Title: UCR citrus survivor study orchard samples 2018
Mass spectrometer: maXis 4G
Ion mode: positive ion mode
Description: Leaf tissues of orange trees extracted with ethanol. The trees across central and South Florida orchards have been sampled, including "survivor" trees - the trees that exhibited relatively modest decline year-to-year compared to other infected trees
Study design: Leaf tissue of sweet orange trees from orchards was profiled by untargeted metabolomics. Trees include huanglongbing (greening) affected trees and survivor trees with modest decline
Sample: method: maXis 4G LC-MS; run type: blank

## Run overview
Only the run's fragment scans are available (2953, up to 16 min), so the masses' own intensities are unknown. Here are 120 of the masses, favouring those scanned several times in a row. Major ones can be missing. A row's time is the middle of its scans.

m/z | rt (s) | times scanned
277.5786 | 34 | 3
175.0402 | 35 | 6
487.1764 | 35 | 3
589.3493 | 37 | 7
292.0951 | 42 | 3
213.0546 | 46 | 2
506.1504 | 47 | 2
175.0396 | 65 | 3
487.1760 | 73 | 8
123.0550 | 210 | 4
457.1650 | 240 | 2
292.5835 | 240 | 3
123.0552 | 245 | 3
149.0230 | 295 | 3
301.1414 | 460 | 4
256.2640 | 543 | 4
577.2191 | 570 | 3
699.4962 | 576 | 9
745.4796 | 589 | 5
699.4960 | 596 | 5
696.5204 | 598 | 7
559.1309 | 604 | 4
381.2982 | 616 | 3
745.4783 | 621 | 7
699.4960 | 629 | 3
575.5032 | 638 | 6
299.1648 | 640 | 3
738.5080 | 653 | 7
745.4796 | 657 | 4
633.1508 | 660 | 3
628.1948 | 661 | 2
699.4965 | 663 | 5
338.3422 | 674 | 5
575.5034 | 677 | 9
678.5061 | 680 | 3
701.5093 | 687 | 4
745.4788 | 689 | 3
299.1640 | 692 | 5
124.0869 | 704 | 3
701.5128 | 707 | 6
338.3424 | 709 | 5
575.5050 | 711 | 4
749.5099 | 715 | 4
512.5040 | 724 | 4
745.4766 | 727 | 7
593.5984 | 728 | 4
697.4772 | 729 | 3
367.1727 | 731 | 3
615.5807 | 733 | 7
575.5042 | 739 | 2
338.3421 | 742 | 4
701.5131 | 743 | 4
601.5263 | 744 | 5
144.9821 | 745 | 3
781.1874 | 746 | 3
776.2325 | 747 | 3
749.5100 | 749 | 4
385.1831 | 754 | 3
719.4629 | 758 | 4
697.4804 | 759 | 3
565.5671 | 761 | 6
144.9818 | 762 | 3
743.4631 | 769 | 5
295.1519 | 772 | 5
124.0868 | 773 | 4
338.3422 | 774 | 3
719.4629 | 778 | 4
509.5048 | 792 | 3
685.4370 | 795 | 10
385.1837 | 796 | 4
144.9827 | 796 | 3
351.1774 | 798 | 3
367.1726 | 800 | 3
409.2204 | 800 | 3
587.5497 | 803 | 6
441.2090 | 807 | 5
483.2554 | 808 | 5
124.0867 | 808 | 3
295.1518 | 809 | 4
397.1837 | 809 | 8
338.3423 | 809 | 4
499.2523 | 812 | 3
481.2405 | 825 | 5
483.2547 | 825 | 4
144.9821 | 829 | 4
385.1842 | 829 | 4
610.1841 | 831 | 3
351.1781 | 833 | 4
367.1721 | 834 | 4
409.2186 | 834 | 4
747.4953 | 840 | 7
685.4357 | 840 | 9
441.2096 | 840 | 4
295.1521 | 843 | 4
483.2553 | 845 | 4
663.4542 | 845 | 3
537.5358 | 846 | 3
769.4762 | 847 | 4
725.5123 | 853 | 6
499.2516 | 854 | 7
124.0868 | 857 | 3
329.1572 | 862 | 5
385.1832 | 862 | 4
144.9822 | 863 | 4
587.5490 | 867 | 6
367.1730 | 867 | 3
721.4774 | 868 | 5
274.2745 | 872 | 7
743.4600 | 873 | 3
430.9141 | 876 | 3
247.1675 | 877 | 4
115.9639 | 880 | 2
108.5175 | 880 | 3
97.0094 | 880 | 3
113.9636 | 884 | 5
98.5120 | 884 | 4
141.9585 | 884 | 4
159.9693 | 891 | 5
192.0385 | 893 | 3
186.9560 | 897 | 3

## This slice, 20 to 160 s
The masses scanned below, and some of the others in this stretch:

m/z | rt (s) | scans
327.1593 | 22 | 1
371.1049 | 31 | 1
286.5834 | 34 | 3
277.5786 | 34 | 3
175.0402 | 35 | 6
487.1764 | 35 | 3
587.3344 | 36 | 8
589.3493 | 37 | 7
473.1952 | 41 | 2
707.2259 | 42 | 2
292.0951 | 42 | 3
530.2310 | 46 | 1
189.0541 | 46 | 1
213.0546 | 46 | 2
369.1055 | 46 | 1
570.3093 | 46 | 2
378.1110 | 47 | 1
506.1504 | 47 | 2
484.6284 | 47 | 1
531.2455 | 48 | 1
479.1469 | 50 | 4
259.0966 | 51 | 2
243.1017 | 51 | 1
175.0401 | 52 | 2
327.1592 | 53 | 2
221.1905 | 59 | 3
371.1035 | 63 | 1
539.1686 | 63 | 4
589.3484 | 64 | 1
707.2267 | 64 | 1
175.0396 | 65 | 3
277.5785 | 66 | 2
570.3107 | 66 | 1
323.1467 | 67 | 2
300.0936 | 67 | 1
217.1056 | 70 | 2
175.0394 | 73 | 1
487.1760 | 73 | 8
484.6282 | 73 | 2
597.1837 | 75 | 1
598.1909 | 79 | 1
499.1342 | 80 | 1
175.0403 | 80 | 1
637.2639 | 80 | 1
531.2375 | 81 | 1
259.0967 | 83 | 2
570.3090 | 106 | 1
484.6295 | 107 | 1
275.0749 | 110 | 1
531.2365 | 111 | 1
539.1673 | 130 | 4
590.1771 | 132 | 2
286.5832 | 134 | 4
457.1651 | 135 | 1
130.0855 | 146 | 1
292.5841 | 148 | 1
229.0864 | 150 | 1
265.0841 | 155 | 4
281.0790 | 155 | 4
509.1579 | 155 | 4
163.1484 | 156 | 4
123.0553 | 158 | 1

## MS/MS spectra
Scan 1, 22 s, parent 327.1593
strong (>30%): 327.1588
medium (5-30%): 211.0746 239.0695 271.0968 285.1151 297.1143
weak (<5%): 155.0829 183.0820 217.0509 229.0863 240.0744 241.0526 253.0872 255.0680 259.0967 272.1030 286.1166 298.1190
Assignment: Likely formula C20H22O4 ([M+H]+, ion C20H23O4+). Estimated probability 0.98.
Peak formulas, by exact mass:
- 327.1588 C20H23O4+ (precursor)
- 271.0968 C16H15O4+ (C4H8 lost)
- 259.0967 C15H15O4+ (C5H8 lost)
- 253.0872 C16H13O3+ (C4H10O lost)
- 239.0695 C15H11O3+ (C5H12O lost)
- 229.0863 C14H13O3+ (C6H10O lost)
- 211.0746 C14H11O2+ (C6H12O2 lost)
Ranked candidates for C20H22O4 [M+H]+:
- Dentatin, C=CC(C)(C)c1c2c(c(OC)c3ccc(=O)oc13)C=CC(C)(C)O2: 29%
- C=CC(C)(C)c1c(OC)c2c(c3ccc(=O)oc13)OC(C)(C)C=C2: 17%
- not listed: 54%

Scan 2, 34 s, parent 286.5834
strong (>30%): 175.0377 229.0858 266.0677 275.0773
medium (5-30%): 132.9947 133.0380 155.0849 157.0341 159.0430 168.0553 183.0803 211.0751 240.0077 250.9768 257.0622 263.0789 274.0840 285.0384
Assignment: No formula scored well. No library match.

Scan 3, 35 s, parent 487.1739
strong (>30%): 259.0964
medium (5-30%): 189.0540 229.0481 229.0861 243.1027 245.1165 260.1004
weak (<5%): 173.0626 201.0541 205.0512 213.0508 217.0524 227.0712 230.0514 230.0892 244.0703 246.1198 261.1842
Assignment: Formula candidates: C21H31N2O9S+ 0.19. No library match.

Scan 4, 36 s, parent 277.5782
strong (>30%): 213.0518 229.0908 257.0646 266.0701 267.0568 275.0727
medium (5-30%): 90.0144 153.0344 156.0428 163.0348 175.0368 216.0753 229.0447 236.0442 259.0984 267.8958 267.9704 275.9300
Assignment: No formula scored well. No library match.

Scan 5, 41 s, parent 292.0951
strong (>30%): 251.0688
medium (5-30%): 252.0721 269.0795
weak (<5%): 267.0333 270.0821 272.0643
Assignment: Formula candidates: C11H19NO6P+ 0.11. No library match.

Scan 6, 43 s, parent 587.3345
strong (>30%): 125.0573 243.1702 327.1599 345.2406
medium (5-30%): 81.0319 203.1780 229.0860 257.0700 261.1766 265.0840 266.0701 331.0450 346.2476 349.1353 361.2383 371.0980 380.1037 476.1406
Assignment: Likely formula C35H48O6 ([M+Na]+, ion C35H48NaO6+). A better scan would help confirm this. Estimated probability 0.82.
Peak formulas, by exact mass:
- 361.2383 C22H33O4+
- 327.1599 C20H23O4+
- 265.0840 C15H14NaO3+
- 229.0860 C14H13O3+
- 125.0573 C5H10NaO2+
- 81.0319 C3H6NaO+

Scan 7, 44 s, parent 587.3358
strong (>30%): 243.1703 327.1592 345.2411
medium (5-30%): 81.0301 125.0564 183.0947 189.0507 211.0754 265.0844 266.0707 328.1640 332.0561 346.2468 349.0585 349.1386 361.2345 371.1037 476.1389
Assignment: Likely formula C35H48O6 ([M+Na]+, ion C35H48NaO6+). Estimated probability 0.84.
Peak formulas, by exact mass:
- 361.2345 C20H34NaO4+
- 327.1592 C20H23O4+
- 211.0754 C14H11O2+
- 125.0564 C5H10NaO2+
- 81.0301 C3H6NaO+

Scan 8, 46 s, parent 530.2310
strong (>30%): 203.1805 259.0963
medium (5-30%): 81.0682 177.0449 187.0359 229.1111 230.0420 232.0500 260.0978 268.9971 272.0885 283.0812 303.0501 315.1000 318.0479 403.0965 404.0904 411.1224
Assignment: No formula scored well. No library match.

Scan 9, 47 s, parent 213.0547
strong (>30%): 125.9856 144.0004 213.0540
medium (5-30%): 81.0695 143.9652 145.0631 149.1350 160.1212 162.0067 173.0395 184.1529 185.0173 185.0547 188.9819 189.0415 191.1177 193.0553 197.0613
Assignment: Ion formula probably C13H9O3+. Possibly formed in the source. Much of the strong signal is not assigned to this ion.

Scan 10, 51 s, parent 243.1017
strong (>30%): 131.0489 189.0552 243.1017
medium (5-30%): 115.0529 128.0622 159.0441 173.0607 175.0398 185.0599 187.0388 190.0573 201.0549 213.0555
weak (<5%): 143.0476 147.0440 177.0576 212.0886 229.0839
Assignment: Ion formula C15H15O3+; adduct and structure open. Estimated probability 1.00. Likely class: Coumarins and derivatives.
Peak formulas, by exact mass:
- 243.1017 C15H15O3+ (precursor)
- 213.0555 C13H9O3+ (C2H6 lost)
- 201.0549 C12H9O3+ (C3H6 lost)
- 189.0552 C11H9O3+ (C4H6 lost)
- 187.0388 C11H7O3+ (C4H8 lost)
- 185.0599 C12H9O2+ (C3H6O lost)
- 175.0398 C10H7O3+ (C5H8 lost)
- 159.0441 C10H7O2+ (C5H8O lost)
- 147.0440 C9H7O2+ (C6H8O lost)
- 131.0489 C9H7O+ (C6H8O2 lost)
- 128.0622 C10H8+•

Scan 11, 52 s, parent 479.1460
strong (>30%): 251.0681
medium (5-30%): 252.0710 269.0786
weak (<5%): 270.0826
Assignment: Ion formula C28H24NaO6+; adduct and structure open. Estimated probability 0.99. Likely class: Coumarins and derivatives.
Peak formulas, by exact mass:
- 269.0786 C14H14NaO4+
- 251.0681 C14H12NaO3+

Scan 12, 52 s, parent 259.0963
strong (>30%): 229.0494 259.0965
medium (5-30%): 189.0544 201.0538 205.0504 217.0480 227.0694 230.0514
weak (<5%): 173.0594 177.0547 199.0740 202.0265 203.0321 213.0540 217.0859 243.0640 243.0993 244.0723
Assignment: Ion formula C15H15O4+; adduct and structure open. Estimated probability 1.00. Likely class: Coumarins and derivatives.
Peak formulas, by exact mass:
- 259.0965 C15H15O4+ (precursor)
- 244.0723 C14H12O4+•
- 243.0640 C14H11O4+ (CH4 lost)
- 229.0494 C13H9O4+ (C2H6 lost)
- 227.0694 C14H11O3+ (CH4O lost)
- 217.0859 C13H13O3+ (C2H2O lost)
- 213.0540 C13H9O3+ (C2H6O lost)
- 205.0504 C11H9O4+ (C4H6 lost)
- 201.0538 C12H9O3+ (C3H6O lost)
- 189.0544 C11H9O3+ (C4H6O lost)
- 177.0547 C10H9O3+ (C5H6O lost)
- 173.0594 C11H9O2+ (C4H6O2 lost)

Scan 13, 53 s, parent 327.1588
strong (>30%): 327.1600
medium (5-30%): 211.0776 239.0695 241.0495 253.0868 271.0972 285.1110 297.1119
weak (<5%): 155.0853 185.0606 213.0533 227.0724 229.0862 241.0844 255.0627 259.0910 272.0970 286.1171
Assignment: Likely formula C20H22O4 ([M+H]+, ion C20H23O4+). Estimated probability 0.97.
Peak formulas, by exact mass:
- 327.1600 C20H23O4+ (precursor)
- 297.1119 C18H17O4+ (C2H6 lost)
- 285.1110 C17H17O4+ (C3H6 lost)
- 271.0972 C16H15O4+ (C4H8 lost)
- 253.0868 C16H13O3+ (C4H10O lost)
- 241.0844 C15H13O3+ (C5H10O lost)
- 241.0495 C14H9O4+ (C6H14 lost)
- 239.0695 C15H11O3+ (C5H12O lost)
- 229.0862 C14H13O3+ (C6H10O lost)
- 155.0853 C12H11+ (C8H12O4 lost)
Ranked candidates for C20H22O4 [M+H]+:
- Dentatin, C=CC(C)(C)c1c2c(c(OC)c3ccc(=O)oc13)C=CC(C)(C)O2: 29%
- C=CC(C)(C)c1c(OC)c2c(c3ccc(=O)oc13)OC(C)(C)C=C2: 17%
- not listed: 54%

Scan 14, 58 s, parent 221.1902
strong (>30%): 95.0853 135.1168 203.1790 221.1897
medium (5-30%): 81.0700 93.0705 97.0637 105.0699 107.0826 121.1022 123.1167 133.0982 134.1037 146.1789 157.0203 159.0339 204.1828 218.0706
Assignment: Ion formula C15H25O+; adduct and structure open. Estimated probability 1.00.
Peak formulas, by exact mass:
- 221.1897 C15H25O+ (precursor)
- 203.1790 C15H23+ (H2O lost)
- 135.1168 C10H15+ (C5H10O lost)
- 123.1167 C9H15+ (C6H10O lost)
- 105.0699 C8H9+ (C7H16O lost)
- 95.0853 C7H11+ (C8H14O lost)
- 93.0705 C7H9+ (C8H16O lost)
- 81.0700 C6H9+ (C9H16O lost)
Ranked candidates for C15H24O [M+H]+:
- b-Caryophyllene oxide, C=C1CCC2OC2(C)CCC2C1CC2(C)C: 6%
- Nootkatol, C=C(C)C1CCC2=CC(O)CC(C)C2(C)C1: 4%
- not listed: 90%

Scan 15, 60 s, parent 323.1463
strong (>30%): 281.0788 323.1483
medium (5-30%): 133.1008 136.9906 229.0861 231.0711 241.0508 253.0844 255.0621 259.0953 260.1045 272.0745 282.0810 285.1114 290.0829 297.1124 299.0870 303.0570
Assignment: Low-mass fragments fit 133.1008 C10H13+. No formula scored well. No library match.

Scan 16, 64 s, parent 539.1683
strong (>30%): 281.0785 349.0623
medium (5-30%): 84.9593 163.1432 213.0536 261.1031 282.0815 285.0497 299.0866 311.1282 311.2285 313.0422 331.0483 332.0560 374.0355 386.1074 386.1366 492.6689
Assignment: Ion formula C30H28NaO8+; adduct and structure open. Estimated probability 0.96.
Peak formulas, by exact mass:
- 311.1282 C19H19O4+
- 281.0785 C15H14NaO4+
- 213.0536 C13H9O3+

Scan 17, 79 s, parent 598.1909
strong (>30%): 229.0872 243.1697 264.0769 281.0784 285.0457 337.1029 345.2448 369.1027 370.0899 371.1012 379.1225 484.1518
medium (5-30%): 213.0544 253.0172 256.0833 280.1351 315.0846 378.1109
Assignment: No formula scored well. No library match.

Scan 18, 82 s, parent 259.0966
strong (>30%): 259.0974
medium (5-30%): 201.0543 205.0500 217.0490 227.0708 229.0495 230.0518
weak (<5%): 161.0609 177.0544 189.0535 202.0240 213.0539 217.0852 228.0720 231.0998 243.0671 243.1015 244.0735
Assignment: Ion formula C15H15O4+; adduct and structure open. Estimated probability 1.00. Likely class: Coumarins and derivatives.
Peak formulas, by exact mass:
- 259.0974 C15H15O4+ (precursor)
- 244.0735 C14H12O4+•
- 229.0495 C13H9O4+ (C2H6 lost)
- 227.0708 C14H11O3+ (CH4O lost)
- 217.0852 C13H13O3+ (C2H2O lost)
- 217.0490 C12H9O4+ (C3H6 lost)
- 213.0539 C13H9O3+ (C2H6O lost)
- 205.0500 C11H9O4+ (C4H6 lost)
- 201.0543 C12H9O3+ (C3H6O lost)
- 189.0535 C11H9O3+ (C4H6O lost)
- 177.0544 C10H9O3+ (C5H6O lost)

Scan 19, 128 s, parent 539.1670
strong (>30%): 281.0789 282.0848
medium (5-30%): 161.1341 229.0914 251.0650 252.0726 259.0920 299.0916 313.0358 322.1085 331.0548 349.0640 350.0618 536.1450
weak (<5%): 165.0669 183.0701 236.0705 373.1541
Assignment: Ion formula C30H28NaO8+; adduct and structure open. Estimated probability 0.98.
Peak formulas, by exact mass:
- 373.1541 C26H22NaO+ (C4H6O7 lost)
- 299.0916 C17H15O5+
- 281.0789 C15H14NaO4+
- 229.0914 C7H17O8+

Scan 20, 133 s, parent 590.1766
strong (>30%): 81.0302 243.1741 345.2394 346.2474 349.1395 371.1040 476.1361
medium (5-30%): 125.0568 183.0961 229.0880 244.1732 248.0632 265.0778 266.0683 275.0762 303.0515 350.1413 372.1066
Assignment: Precursor loses C12H20O10 to 266.0683. No formula scored well. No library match.

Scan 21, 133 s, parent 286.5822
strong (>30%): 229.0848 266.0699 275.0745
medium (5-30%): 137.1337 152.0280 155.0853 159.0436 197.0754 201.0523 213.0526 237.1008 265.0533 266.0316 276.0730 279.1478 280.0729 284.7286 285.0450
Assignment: No formula scored well. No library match.

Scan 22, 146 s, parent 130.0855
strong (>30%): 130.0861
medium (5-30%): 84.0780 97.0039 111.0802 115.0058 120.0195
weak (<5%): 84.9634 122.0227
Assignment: Ion formula probably C6H12NO2+. This spectrum alone may not be enough to confirm it.

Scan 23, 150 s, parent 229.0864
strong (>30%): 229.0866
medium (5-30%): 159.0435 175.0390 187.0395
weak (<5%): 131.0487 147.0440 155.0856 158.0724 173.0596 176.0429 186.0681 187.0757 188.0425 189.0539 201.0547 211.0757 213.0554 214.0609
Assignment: Ion formula C14H13O3+; adduct and structure open. Estimated probability 1.00. Likely class: Coumarins and derivatives.
Peak formulas, by exact mass:
- 229.0866 C14H13O3+ (precursor)
- 213.0554 C13H9O3+ (CH4 lost)
- 211.0757 C14H11O2+ (H2O lost)
- 201.0547 C12H9O3+ (C2H4 lost)
- 189.0539 C11H9O3+ (C3H4 lost)
- 187.0757 C12H11O2+ (C2H2O lost)
- 187.0395 C11H7O3+ (C3H6 lost)
- 175.0390 C10H7O3+ (C4H6 lost)
- 173.0596 C11H9O2+ (C3H4O lost)
- 159.0435 C10H7O2+ (C4H6O lost)
- 155.0856 C12H11+ (C2H2O3 lost)
- 147.0440 C9H7O2+ (C5H6O lost)
- 131.0487 C9H7O+ (C5H6O2 lost)

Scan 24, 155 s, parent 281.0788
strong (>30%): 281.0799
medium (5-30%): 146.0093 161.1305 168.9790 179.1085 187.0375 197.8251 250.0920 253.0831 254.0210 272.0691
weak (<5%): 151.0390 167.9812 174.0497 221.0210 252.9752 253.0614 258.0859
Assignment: Ion formula probably C15H14NaO4+. A better scan would help confirm this.

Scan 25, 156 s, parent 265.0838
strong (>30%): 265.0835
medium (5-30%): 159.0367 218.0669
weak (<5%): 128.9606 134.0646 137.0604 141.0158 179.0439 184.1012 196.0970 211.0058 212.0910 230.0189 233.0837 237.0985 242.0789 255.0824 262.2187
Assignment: Ion formula C15H14NaO3+; adduct and structure open. This ion alone may not settle the call.

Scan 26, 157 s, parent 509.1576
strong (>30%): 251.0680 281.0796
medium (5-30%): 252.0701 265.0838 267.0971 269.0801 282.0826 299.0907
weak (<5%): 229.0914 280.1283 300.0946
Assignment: Ion formula probably C26H30KO8+. This ion alone may not settle the call. Estimated probability 0.58.
Peak formulas, by exact mass:
- 299.0907 C17H15O5+
- 269.0801 C16H13O4+
- 265.0838 C12H18KO4+
- 251.0680 C11H16KO4+
- 229.0914 C7H17O8+

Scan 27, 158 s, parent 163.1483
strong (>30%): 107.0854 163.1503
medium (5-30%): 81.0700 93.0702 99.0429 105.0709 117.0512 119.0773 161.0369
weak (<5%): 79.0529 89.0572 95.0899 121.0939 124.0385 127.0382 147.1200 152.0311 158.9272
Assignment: Precursor loses C4H8 to 107.0854. Low-mass fragments fit 107.0854 C8H11+, 93.0702 C7H9+, 81.0700 C6H9+. Formula candidates: C12H19+ 0.19. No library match.

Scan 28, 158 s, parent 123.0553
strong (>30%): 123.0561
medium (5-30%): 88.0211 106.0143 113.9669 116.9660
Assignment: Ion formula probably C6H7N2O+.

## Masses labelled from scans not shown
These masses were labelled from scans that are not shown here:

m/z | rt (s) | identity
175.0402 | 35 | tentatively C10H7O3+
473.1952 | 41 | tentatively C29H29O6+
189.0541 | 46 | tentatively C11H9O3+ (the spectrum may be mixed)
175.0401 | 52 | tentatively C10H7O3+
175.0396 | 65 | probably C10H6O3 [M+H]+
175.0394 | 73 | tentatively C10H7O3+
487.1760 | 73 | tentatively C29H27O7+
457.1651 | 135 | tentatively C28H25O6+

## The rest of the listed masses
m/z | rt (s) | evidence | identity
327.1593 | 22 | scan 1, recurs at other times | probably C20H22O4 [M+H]+ (perhaps background, or a peak's tail)
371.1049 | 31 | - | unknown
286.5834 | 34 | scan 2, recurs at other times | unknown (perhaps background, or a peak's tail)
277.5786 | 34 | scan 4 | unknown
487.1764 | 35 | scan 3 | unknown
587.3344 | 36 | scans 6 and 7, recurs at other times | probably C35H48O6 [M+Na]+ (perhaps background, or a peak's tail)
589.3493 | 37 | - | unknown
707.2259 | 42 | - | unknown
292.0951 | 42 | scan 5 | unknown
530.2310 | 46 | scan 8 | unknown
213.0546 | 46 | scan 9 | tentatively C13H9O3+ (the spectrum may be mixed)
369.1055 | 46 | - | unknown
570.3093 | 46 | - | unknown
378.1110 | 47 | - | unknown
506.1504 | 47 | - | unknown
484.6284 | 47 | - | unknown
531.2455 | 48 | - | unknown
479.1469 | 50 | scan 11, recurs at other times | C28H24NaO6+ (perhaps background, or a peak's tail)
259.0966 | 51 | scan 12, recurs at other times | C15H15O4+ (perhaps background, or a peak's tail)
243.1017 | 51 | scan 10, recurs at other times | C15H15O3+ (perhaps background, or a peak's tail)
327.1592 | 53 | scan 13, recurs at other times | probably C20H22O4 [M+H]+ (perhaps background, or a peak's tail)
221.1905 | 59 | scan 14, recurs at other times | C15H25O+ (perhaps background, or a peak's tail)
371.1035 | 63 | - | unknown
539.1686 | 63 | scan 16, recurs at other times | C30H28NaO8+ (perhaps background, or a peak's tail)
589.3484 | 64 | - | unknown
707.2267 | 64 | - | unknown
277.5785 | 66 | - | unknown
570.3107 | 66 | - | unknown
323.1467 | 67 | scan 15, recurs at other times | unknown (perhaps background, or a peak's tail)
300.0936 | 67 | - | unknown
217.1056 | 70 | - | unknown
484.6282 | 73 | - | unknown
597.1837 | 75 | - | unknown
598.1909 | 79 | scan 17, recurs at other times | unknown (perhaps background, or a peak's tail)
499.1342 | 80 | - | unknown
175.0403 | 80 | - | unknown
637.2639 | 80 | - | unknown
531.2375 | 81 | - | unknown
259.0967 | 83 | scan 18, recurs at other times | C15H15O4+ (perhaps background, or a peak's tail)
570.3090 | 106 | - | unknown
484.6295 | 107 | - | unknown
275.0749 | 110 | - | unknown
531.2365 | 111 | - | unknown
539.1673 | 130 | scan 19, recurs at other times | C30H28NaO8+ (perhaps background, or a peak's tail)
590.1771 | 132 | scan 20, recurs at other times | unknown (perhaps background, or a peak's tail)
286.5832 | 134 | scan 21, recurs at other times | unknown (perhaps background, or a peak's tail)
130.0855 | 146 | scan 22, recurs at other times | tentatively C6H12NO2+ (perhaps background, or a peak's tail)
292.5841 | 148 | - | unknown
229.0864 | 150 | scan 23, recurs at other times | C14H13O3+ (perhaps background, or a peak's tail)
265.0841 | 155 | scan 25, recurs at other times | probably C15H14NaO3+ (perhaps background, or a peak's tail)
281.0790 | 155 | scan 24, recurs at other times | tentatively C15H14NaO4+ (perhaps background, or a peak's tail)
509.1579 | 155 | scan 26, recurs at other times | tentatively C26H30KO8+ (perhaps background, or a peak's tail)
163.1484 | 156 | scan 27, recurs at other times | unknown (perhaps background, or a peak's tail)
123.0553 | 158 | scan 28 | tentatively C6H7N2O+